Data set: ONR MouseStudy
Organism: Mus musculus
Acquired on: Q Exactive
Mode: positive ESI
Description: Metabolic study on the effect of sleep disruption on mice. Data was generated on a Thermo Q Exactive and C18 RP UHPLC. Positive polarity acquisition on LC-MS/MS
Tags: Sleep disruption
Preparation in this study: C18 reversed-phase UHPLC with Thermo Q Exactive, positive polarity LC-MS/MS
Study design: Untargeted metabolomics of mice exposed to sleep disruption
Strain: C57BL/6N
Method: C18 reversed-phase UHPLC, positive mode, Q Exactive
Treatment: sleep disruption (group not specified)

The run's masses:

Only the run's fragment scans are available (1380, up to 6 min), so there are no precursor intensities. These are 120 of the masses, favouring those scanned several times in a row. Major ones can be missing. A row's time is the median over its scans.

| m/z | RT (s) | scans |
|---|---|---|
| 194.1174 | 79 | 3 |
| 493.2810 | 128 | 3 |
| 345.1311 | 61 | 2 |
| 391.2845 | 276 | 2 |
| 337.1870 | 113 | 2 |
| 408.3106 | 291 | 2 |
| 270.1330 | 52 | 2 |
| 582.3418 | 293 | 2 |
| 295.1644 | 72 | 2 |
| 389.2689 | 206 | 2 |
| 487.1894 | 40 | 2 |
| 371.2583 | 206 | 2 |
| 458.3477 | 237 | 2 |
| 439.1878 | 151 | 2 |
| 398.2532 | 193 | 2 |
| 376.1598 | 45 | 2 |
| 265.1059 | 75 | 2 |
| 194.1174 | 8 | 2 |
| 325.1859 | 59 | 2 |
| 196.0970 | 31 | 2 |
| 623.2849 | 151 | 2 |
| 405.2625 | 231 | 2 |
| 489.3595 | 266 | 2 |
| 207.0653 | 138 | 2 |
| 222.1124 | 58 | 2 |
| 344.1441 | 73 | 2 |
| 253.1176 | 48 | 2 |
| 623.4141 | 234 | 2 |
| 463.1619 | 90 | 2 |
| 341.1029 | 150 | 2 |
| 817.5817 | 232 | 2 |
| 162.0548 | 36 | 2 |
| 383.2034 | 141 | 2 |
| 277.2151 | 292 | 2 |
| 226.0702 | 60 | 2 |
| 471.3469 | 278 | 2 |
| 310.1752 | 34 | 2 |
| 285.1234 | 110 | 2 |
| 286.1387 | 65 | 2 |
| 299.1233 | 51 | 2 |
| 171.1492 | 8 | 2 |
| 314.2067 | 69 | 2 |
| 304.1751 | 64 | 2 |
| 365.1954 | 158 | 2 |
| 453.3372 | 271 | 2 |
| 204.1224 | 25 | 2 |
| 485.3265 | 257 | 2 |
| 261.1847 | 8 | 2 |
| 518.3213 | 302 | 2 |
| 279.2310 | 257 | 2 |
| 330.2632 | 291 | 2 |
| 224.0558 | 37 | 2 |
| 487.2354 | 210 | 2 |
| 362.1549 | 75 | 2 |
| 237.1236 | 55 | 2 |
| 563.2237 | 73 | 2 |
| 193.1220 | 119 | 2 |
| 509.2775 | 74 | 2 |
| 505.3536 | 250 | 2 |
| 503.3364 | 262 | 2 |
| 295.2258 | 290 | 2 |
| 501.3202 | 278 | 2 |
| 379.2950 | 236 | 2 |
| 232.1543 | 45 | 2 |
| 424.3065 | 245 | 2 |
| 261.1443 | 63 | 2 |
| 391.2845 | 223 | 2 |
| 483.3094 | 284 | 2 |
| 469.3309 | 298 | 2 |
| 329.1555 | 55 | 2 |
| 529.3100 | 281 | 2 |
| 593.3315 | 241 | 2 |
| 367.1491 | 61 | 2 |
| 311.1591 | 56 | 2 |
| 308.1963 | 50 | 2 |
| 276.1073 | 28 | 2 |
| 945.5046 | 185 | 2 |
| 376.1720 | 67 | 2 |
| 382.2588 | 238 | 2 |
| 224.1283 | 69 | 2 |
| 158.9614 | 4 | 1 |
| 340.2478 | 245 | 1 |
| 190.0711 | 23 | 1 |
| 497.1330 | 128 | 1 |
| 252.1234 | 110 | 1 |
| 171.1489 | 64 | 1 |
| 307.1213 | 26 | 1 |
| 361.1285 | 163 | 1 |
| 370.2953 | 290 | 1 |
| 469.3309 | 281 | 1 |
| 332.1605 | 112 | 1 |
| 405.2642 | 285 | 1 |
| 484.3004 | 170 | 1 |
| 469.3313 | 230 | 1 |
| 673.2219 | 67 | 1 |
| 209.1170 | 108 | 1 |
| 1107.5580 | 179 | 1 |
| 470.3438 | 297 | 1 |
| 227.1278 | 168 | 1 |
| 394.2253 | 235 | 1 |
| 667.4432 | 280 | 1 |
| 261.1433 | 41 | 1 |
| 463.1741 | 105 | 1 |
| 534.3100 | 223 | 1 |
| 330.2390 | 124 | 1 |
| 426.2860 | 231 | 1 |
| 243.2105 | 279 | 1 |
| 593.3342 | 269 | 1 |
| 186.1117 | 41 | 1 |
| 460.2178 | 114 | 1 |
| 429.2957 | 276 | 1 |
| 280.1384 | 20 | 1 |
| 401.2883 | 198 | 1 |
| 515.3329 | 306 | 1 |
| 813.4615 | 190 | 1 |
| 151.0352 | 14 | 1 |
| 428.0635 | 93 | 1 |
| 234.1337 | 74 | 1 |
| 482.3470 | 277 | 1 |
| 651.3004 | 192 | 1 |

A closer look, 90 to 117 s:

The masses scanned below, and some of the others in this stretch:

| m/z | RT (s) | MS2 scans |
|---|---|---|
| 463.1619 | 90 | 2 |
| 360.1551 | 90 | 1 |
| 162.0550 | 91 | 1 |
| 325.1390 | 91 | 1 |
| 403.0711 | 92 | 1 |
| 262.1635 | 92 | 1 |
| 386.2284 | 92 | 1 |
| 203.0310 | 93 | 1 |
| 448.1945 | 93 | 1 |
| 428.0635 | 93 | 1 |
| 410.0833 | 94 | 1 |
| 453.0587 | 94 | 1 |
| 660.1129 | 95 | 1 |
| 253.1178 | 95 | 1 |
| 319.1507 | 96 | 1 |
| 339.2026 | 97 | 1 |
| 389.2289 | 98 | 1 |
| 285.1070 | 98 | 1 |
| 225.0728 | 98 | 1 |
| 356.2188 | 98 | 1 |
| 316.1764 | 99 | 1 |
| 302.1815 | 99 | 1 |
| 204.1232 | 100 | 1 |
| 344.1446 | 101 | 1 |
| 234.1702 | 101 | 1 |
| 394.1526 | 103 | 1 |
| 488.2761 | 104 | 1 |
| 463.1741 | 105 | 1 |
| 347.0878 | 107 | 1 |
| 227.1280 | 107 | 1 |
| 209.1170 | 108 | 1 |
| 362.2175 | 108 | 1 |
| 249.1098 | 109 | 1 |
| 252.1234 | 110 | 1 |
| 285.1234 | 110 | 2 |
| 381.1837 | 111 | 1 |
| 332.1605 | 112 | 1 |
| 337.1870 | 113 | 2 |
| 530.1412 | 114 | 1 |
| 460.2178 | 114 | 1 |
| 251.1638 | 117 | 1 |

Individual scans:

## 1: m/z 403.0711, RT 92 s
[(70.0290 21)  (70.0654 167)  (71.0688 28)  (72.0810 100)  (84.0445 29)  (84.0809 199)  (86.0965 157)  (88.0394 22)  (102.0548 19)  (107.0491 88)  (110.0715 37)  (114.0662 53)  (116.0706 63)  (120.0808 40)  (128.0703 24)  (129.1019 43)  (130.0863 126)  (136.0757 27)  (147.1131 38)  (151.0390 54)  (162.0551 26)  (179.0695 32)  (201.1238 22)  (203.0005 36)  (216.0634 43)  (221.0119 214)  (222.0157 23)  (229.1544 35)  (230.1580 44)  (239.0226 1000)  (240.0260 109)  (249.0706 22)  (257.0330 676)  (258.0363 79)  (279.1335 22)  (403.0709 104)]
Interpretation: Tentative formulas, best first: C17H15N4O6S+, score 0.08. By mass alone: 130.0863 C6H12NO2+, 116.0706 C5H10NO2+, 86.0965 C5H12N+, 84.0809 C5H10N+, 72.0810 C4H10N+, 70.0654 C4H8N+.

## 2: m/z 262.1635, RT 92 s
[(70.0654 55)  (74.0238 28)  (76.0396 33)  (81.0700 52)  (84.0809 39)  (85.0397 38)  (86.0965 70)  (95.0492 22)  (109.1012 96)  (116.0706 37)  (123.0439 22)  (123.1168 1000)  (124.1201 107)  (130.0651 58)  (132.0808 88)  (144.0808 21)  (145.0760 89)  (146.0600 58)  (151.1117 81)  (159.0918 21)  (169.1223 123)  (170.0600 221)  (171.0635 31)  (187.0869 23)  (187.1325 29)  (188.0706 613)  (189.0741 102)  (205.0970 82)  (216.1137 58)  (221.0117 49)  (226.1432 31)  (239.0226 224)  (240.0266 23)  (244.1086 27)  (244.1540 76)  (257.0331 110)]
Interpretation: Tentative composition C12H24NO5+. Much of the strong signal is not assigned to this ion.

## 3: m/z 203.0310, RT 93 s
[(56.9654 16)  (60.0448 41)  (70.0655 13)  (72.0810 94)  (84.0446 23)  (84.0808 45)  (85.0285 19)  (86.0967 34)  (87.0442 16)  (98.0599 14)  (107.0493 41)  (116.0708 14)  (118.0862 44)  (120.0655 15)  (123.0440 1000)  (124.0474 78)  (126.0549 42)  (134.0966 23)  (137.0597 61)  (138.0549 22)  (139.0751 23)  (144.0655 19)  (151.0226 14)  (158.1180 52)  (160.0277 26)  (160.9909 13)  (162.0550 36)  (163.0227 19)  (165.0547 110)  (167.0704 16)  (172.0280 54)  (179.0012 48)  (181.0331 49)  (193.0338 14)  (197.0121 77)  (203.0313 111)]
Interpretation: Tentative composition C9H8NaO4+. This ion alone may not settle the call.
Peak formulas, by exact mass:
  107.0493 C7H7O+
  123.0440 C7H7O2+
  203.0313 C9H8NaO4+ precursor

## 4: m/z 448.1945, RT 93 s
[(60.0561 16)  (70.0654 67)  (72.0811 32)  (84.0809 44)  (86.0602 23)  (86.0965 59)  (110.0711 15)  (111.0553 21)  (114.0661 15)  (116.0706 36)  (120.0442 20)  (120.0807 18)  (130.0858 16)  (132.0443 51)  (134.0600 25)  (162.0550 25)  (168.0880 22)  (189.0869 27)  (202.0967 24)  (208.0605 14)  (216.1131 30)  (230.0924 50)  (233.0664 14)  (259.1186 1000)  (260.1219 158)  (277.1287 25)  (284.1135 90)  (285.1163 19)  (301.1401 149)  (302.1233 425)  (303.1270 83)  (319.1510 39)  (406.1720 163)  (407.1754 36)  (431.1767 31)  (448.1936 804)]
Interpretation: [M+H]+ of C19H25N7O6; best candidate, uncertain: NC1=NC2NCC(CNc3ccc(C(=O)NC(CCC(=O)O)C(=O)O)cc3)NC2C(=O)N1. Class: Carboxylic acids and derivatives.
Chance of each structure for C19H25N7O6 [M+H]+:
  NC1=NC2NCC(CNc3ccc(C(=O)NC(CCC(=O)O)C(=O)O)cc3)NC2C(=O)N1, p=0.57
  not listed, p=0.43
Peak formulas, by exact mass:
  70.0654 C4H8N+
  84.0809 C5H10N+
  86.0965 C5H12N+
  132.0443 C8H6NO+
  230.0924 C12H12N3O2+
  302.1233 C14H16N5O3+
  406.1720 C18H24N5O6+
  448.1936 C19H26N7O6+ precursor

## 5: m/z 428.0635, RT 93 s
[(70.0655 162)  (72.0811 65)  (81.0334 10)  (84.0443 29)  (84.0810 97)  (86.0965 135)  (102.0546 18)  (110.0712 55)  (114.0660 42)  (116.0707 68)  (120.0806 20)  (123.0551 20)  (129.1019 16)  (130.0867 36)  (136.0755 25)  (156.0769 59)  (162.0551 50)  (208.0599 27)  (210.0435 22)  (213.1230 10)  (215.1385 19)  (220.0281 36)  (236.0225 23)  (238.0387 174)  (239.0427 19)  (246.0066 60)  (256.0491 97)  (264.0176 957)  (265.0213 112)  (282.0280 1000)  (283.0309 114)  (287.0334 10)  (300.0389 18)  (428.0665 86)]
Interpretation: By mass alone: 116.0707 C5H10NO2+, 110.0712 C5H8N3+, 86.0965 C5H12N+, 84.0810 C5H10N+, 72.0811 C4H10N+, 70.0655 C4H8N+.

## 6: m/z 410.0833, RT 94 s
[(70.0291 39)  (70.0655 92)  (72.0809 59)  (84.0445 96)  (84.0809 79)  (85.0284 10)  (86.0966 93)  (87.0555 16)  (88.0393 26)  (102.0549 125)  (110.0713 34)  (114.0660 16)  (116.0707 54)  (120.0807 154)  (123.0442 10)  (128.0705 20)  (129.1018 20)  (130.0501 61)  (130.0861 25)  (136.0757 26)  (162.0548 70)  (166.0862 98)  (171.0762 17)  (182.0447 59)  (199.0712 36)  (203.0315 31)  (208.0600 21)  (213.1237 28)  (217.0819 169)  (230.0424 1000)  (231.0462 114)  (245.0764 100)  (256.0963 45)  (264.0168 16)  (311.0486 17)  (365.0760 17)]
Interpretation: Tentative formulas, best first: C17H20N3O5S2+, score 0.56; C16H16N3O10+, score 0.38. The first would be C17H19N3O5S2 as [M+H]+. Under C17H20N3O5S2+: peaks explained: 230.0424 C8H12N3OS2+, 182.0447 C8H8NO4+, 166.0862 C9H12NO2+, 162.0548 C9H8NO2+, 130.0501 C5H8NO3+, 120.0807 C8H10N+, 116.0707 C5H10NO2+, 102.0549 C4H8NO2+, 86.0966 C5H12N+, 84.0809 C5H10N+, 84.0445 C4H6NO+, 72.0809 C4H10N+, 70.0655 C4H8N+.

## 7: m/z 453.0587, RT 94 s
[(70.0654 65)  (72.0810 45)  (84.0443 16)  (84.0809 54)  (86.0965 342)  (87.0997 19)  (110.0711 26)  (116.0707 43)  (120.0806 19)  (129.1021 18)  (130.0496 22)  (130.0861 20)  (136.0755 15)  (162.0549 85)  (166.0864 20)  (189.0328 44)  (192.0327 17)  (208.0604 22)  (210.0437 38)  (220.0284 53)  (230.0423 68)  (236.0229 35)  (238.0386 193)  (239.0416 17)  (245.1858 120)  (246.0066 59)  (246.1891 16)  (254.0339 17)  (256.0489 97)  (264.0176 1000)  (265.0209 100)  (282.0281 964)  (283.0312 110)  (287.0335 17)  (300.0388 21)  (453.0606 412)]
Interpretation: Tentative formulas, best first: C18H17N2O10S+, score 0.12. By mass alone: 86.0965 C5H12N+, 84.0809 C5H10N+, 70.0654 C4H8N+.

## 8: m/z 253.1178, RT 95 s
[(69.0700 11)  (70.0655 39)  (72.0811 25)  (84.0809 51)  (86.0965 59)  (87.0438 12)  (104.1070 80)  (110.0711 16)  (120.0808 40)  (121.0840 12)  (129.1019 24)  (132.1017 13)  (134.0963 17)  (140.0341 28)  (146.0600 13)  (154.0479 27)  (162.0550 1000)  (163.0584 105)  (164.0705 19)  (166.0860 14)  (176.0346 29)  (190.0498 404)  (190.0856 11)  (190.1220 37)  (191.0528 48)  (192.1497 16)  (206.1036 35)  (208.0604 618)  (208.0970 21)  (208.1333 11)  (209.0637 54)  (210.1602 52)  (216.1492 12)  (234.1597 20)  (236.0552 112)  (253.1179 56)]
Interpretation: Ion C12H17N2O4+, likely [M+NH4]+ of C12H13NO4; structure open.
Peak formulas, by exact mass:
  84.0809 C5H10N+
  86.0965 C5H12N+
  162.0550 C9H8NO2+
  190.0498 C10H8NO3+
  208.0604 C10H10NO4+
  253.1179 C12H17N2O4+ precursor

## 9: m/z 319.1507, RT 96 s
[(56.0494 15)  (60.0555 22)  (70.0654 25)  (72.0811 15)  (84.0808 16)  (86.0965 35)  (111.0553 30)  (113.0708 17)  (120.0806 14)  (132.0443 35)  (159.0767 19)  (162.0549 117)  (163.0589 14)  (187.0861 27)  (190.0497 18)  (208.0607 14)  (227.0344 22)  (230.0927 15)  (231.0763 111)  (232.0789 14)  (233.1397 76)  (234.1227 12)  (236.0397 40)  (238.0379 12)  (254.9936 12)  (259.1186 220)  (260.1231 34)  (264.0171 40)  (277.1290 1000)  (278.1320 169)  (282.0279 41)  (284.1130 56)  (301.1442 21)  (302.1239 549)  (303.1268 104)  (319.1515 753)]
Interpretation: Tentative composition C14H19N6O3+. A better scan would help confirm this.
Peak formulas, by exact mass:
  162.0549 C9H8NO2+
  231.0763 C12H11N2O3+
  233.1397 C12H17N4O+
  259.1186 C13H15N4O2+
  277.1290 C13H17N4O3+
  284.1130 C14H14N5O2+
  302.1239 C14H16N5O3+
  319.1515 C14H19N6O3+ precursor

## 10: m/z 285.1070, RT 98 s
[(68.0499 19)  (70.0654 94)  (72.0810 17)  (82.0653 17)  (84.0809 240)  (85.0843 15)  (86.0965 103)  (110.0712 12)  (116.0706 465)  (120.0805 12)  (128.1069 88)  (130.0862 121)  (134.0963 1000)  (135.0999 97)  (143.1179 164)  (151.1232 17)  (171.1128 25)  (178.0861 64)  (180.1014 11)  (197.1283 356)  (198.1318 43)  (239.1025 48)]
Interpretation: Tentative formulas, best first: C12H17N2O6+, score 0.71. The first would be C12H16N2O6 as [M+H]+. Under C12H17N2O6+: assigned ions: 239.1025 C11H15N2O4+, 197.1283 C10H17N2O2+, 178.0861 C10H12NO2+, 134.0963 C9H12N+, 130.0862 C6H12NO2+, 128.1069 C7H14NO+, 116.0706 C5H10NO2+, 86.0965 C5H12N+, 84.0809 C5H10N+, 70.0654 C4H8N+.

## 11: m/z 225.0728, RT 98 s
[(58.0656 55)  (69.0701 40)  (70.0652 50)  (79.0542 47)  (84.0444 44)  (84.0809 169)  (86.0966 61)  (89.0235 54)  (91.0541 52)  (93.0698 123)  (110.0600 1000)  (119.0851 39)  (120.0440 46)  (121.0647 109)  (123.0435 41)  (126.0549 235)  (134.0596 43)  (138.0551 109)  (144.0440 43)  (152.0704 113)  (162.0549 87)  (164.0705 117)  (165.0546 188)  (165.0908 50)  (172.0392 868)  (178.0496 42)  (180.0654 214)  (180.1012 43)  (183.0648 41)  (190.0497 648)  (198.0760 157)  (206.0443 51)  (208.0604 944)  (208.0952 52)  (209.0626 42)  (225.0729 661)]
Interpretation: By mass alone: 93.0698 C7H9+, 89.0235 C3H5O3+.

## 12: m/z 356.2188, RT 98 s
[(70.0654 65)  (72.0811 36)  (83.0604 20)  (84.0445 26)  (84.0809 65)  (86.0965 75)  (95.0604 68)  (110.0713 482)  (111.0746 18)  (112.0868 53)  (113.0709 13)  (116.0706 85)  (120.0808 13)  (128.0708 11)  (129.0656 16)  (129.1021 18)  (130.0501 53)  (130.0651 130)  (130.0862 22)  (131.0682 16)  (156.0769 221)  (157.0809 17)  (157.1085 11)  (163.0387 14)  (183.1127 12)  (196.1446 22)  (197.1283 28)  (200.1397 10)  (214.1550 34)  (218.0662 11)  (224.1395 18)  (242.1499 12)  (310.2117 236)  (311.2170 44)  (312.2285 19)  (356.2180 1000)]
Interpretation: Ion C17H30N3O5+, likely [M+H]+ of C17H29N3O5; structure open. A better scan would help confirm this.
Peak formulas, by exact mass:
  70.0654 C4H8N+
  72.0811 C4H10N+
  83.0604 C4H7N2+
  84.0445 C4H6NO+
  84.0809 C5H10N+
  86.0965 C5H12N+
  95.0604 C5H7N2+
  110.0713 C5H8N3+
  112.0868 C5H10N3+
  116.0706 C5H10NO2+
  130.0501 C5H8NO3+
  130.0651 C9H8N+
  130.0862 C6H12NO2+
  156.0769 C6H10N3O2+
  196.1446 C10H18N3O+
  197.1283 C10H17N2O2+
  214.1550 C10H20N3O2+
  310.2117 C16H28N3O3+
  356.2180 C17H30N3O5+ precursor

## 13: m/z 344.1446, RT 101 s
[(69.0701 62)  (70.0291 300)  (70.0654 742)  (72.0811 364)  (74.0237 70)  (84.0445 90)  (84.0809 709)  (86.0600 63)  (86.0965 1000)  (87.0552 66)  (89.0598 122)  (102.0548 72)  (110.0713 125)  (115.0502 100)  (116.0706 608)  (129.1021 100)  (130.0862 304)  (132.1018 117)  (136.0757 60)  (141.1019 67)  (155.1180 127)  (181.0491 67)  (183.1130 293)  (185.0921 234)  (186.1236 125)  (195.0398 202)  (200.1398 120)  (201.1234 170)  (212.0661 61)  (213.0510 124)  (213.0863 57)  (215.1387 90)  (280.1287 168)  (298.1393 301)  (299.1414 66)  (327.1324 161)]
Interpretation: Tentative formulas, best first: C14H22N3O7+, score 0.87. The first would be C14H21N3O7 as [M+H]+. Under C14H22N3O7+: assigned product ions: 298.1393 C13H20N3O5+, 280.1287 C13H18N3O4+, 215.1387 C10H19N2O3+, 213.0863 C9H13N2O4+, 213.0510 C8H9N2O5+, 212.0661 C8H10N3O4+, 201.1234 C9H17N2O3+, 200.1398 C9H18N3O2+, 195.0398 C8H7N2O4+, 186.1236 C8H16N3O2+, 185.0921 C8H13N2O3+, 183.1130 C9H15N2O2+, 181.0491 C9H9O4+, 155.1180 C8H15N2O+, 141.1019 C7H13N2O+, 136.0757 C8H10NO+, 132.1018 C6H14NO2+, 130.0862 C6H12NO2+, 129.1021 C6H13N2O+, 116.0706 C5H10NO2+, 115.0502 C4H7N2O2+, 110.0713 C5H8N3+, 102.0548 C4H8NO2+, 89.0598 C4H9O2+, 87.0552 C3H7N2O+, 86.0965 C5H12N+, 86.0600 C4H8NO+, 84.0809 C5H10N+, 84.0445 C4H6NO+, 74.0237 C2H4NO2+, 72.0811 C4H10N+, 70.0654 C4H8N+, 70.0291 C3H4NO+, 69.0701 C5H9+. Mass differences fit CH2O2 to 298.1393, CH2O2 + H2O to 280.1287.

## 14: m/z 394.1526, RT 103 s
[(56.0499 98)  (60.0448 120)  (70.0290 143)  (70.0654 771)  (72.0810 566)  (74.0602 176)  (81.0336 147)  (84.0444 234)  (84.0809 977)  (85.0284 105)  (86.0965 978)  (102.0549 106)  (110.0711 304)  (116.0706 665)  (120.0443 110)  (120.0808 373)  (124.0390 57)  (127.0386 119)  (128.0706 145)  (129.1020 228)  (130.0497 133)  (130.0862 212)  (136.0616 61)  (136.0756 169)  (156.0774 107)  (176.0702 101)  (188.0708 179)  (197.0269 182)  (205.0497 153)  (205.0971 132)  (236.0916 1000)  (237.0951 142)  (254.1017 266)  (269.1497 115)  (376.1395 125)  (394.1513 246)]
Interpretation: Tentative formulas, best first: C19H25ClN3O4+, score 0.29. By mass alone: 130.0497 C5H8NO3+, 128.0706 C6H10NO2+, 120.0808 C8H10N+, 116.0706 C5H10NO2+, 110.0711 C5H8N3+, 102.0549 C4H8NO2+, 86.0965 C5H12N+, 85.0284 C4H5O2+, 84.0809 C5H10N+, 84.0444 C4H6NO+, 81.0336 C5H5O+, 74.0602 C3H8NO+, 72.0810 C4H10N+, 70.0654 C4H8N+, 70.0290 C3H4NO+, 60.0448 C2H6NO+, 56.0499 C3H6N+.

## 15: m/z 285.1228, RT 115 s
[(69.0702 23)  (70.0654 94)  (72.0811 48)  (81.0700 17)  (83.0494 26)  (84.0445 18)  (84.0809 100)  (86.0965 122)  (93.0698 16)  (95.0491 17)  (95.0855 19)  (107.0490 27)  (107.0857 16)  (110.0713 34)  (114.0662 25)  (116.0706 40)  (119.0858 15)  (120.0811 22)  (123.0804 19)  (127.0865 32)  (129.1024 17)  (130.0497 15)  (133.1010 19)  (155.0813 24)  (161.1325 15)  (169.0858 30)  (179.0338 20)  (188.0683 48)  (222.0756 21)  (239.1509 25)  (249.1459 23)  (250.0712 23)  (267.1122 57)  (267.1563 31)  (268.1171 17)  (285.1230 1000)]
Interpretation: The ion is C16H17N2O3+. A better scan would help confirm this.
Peak formulas, by exact mass:
  69.0702 C5H9+
  70.0654 C4H8N+
  72.0811 C4H10N+
  81.0700 C6H9+
  83.0494 C5H7O+
  84.0445 C4H6NO+
  84.0809 C5H10N+
  93.0698 C7H9+
  95.0491 C6H7O+
  95.0855 C7H11+
  107.0490 C7H7O+
  107.0857 C8H11+
  116.0706 C5H10NO2+
  119.0858 C9H11+
  120.0811 C8H10N+
  123.0804 C8H11O+
  127.0865 C6H11N2O+
  130.0497 C5H8NO3+
  133.1010 C10H13+
  155.0813 C7H11N2O2+
  169.0858 C9H13O3+
  267.1122 C16H15N2O2+
  285.1230 C16H17N2O3+ precursor

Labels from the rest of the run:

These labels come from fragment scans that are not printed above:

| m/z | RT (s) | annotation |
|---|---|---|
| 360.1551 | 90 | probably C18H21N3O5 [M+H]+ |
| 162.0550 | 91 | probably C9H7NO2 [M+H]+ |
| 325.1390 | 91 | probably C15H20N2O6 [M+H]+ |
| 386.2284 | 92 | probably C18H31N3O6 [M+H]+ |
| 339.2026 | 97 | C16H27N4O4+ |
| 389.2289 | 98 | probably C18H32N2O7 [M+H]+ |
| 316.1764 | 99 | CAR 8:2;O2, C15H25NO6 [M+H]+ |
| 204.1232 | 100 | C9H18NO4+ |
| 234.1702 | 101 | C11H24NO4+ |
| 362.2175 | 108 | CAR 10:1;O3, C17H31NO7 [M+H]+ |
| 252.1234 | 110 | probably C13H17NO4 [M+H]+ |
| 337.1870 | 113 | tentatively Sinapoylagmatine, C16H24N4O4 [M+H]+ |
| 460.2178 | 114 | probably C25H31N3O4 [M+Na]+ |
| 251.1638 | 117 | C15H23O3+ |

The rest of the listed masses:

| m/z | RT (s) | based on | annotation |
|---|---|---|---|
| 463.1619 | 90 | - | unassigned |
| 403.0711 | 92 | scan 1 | unassigned |
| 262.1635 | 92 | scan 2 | tentatively C12H24NO5+ (the spectrum may be mixed) |
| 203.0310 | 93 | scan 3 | tentatively C9H8NaO4+ |
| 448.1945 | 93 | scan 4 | tentatively NC1=NC2NCC(CNc3ccc(C(=O)NC(CCC(=O)O)C(=O)O)cc3)NC2C(=O)N1, C19H25N7O6 [M+H]+ |
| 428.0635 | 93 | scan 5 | unassigned |
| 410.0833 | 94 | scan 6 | unassigned |
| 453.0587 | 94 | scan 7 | unassigned |
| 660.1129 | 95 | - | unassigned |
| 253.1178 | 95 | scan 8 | probably C12H13NO4 [M+NH4]+ |
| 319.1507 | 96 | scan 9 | tentatively C14H19N6O3+ |
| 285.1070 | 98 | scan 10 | unassigned |
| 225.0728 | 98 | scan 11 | unassigned |
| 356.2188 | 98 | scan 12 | probably C17H29N3O5 [M+H]+ |
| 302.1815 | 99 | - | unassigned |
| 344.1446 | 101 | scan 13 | unassigned |
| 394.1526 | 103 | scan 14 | unassigned |
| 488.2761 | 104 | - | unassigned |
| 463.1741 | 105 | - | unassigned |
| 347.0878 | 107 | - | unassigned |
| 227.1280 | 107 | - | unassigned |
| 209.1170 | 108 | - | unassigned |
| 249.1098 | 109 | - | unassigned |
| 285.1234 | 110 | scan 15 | probably C16H17N2O3+ |
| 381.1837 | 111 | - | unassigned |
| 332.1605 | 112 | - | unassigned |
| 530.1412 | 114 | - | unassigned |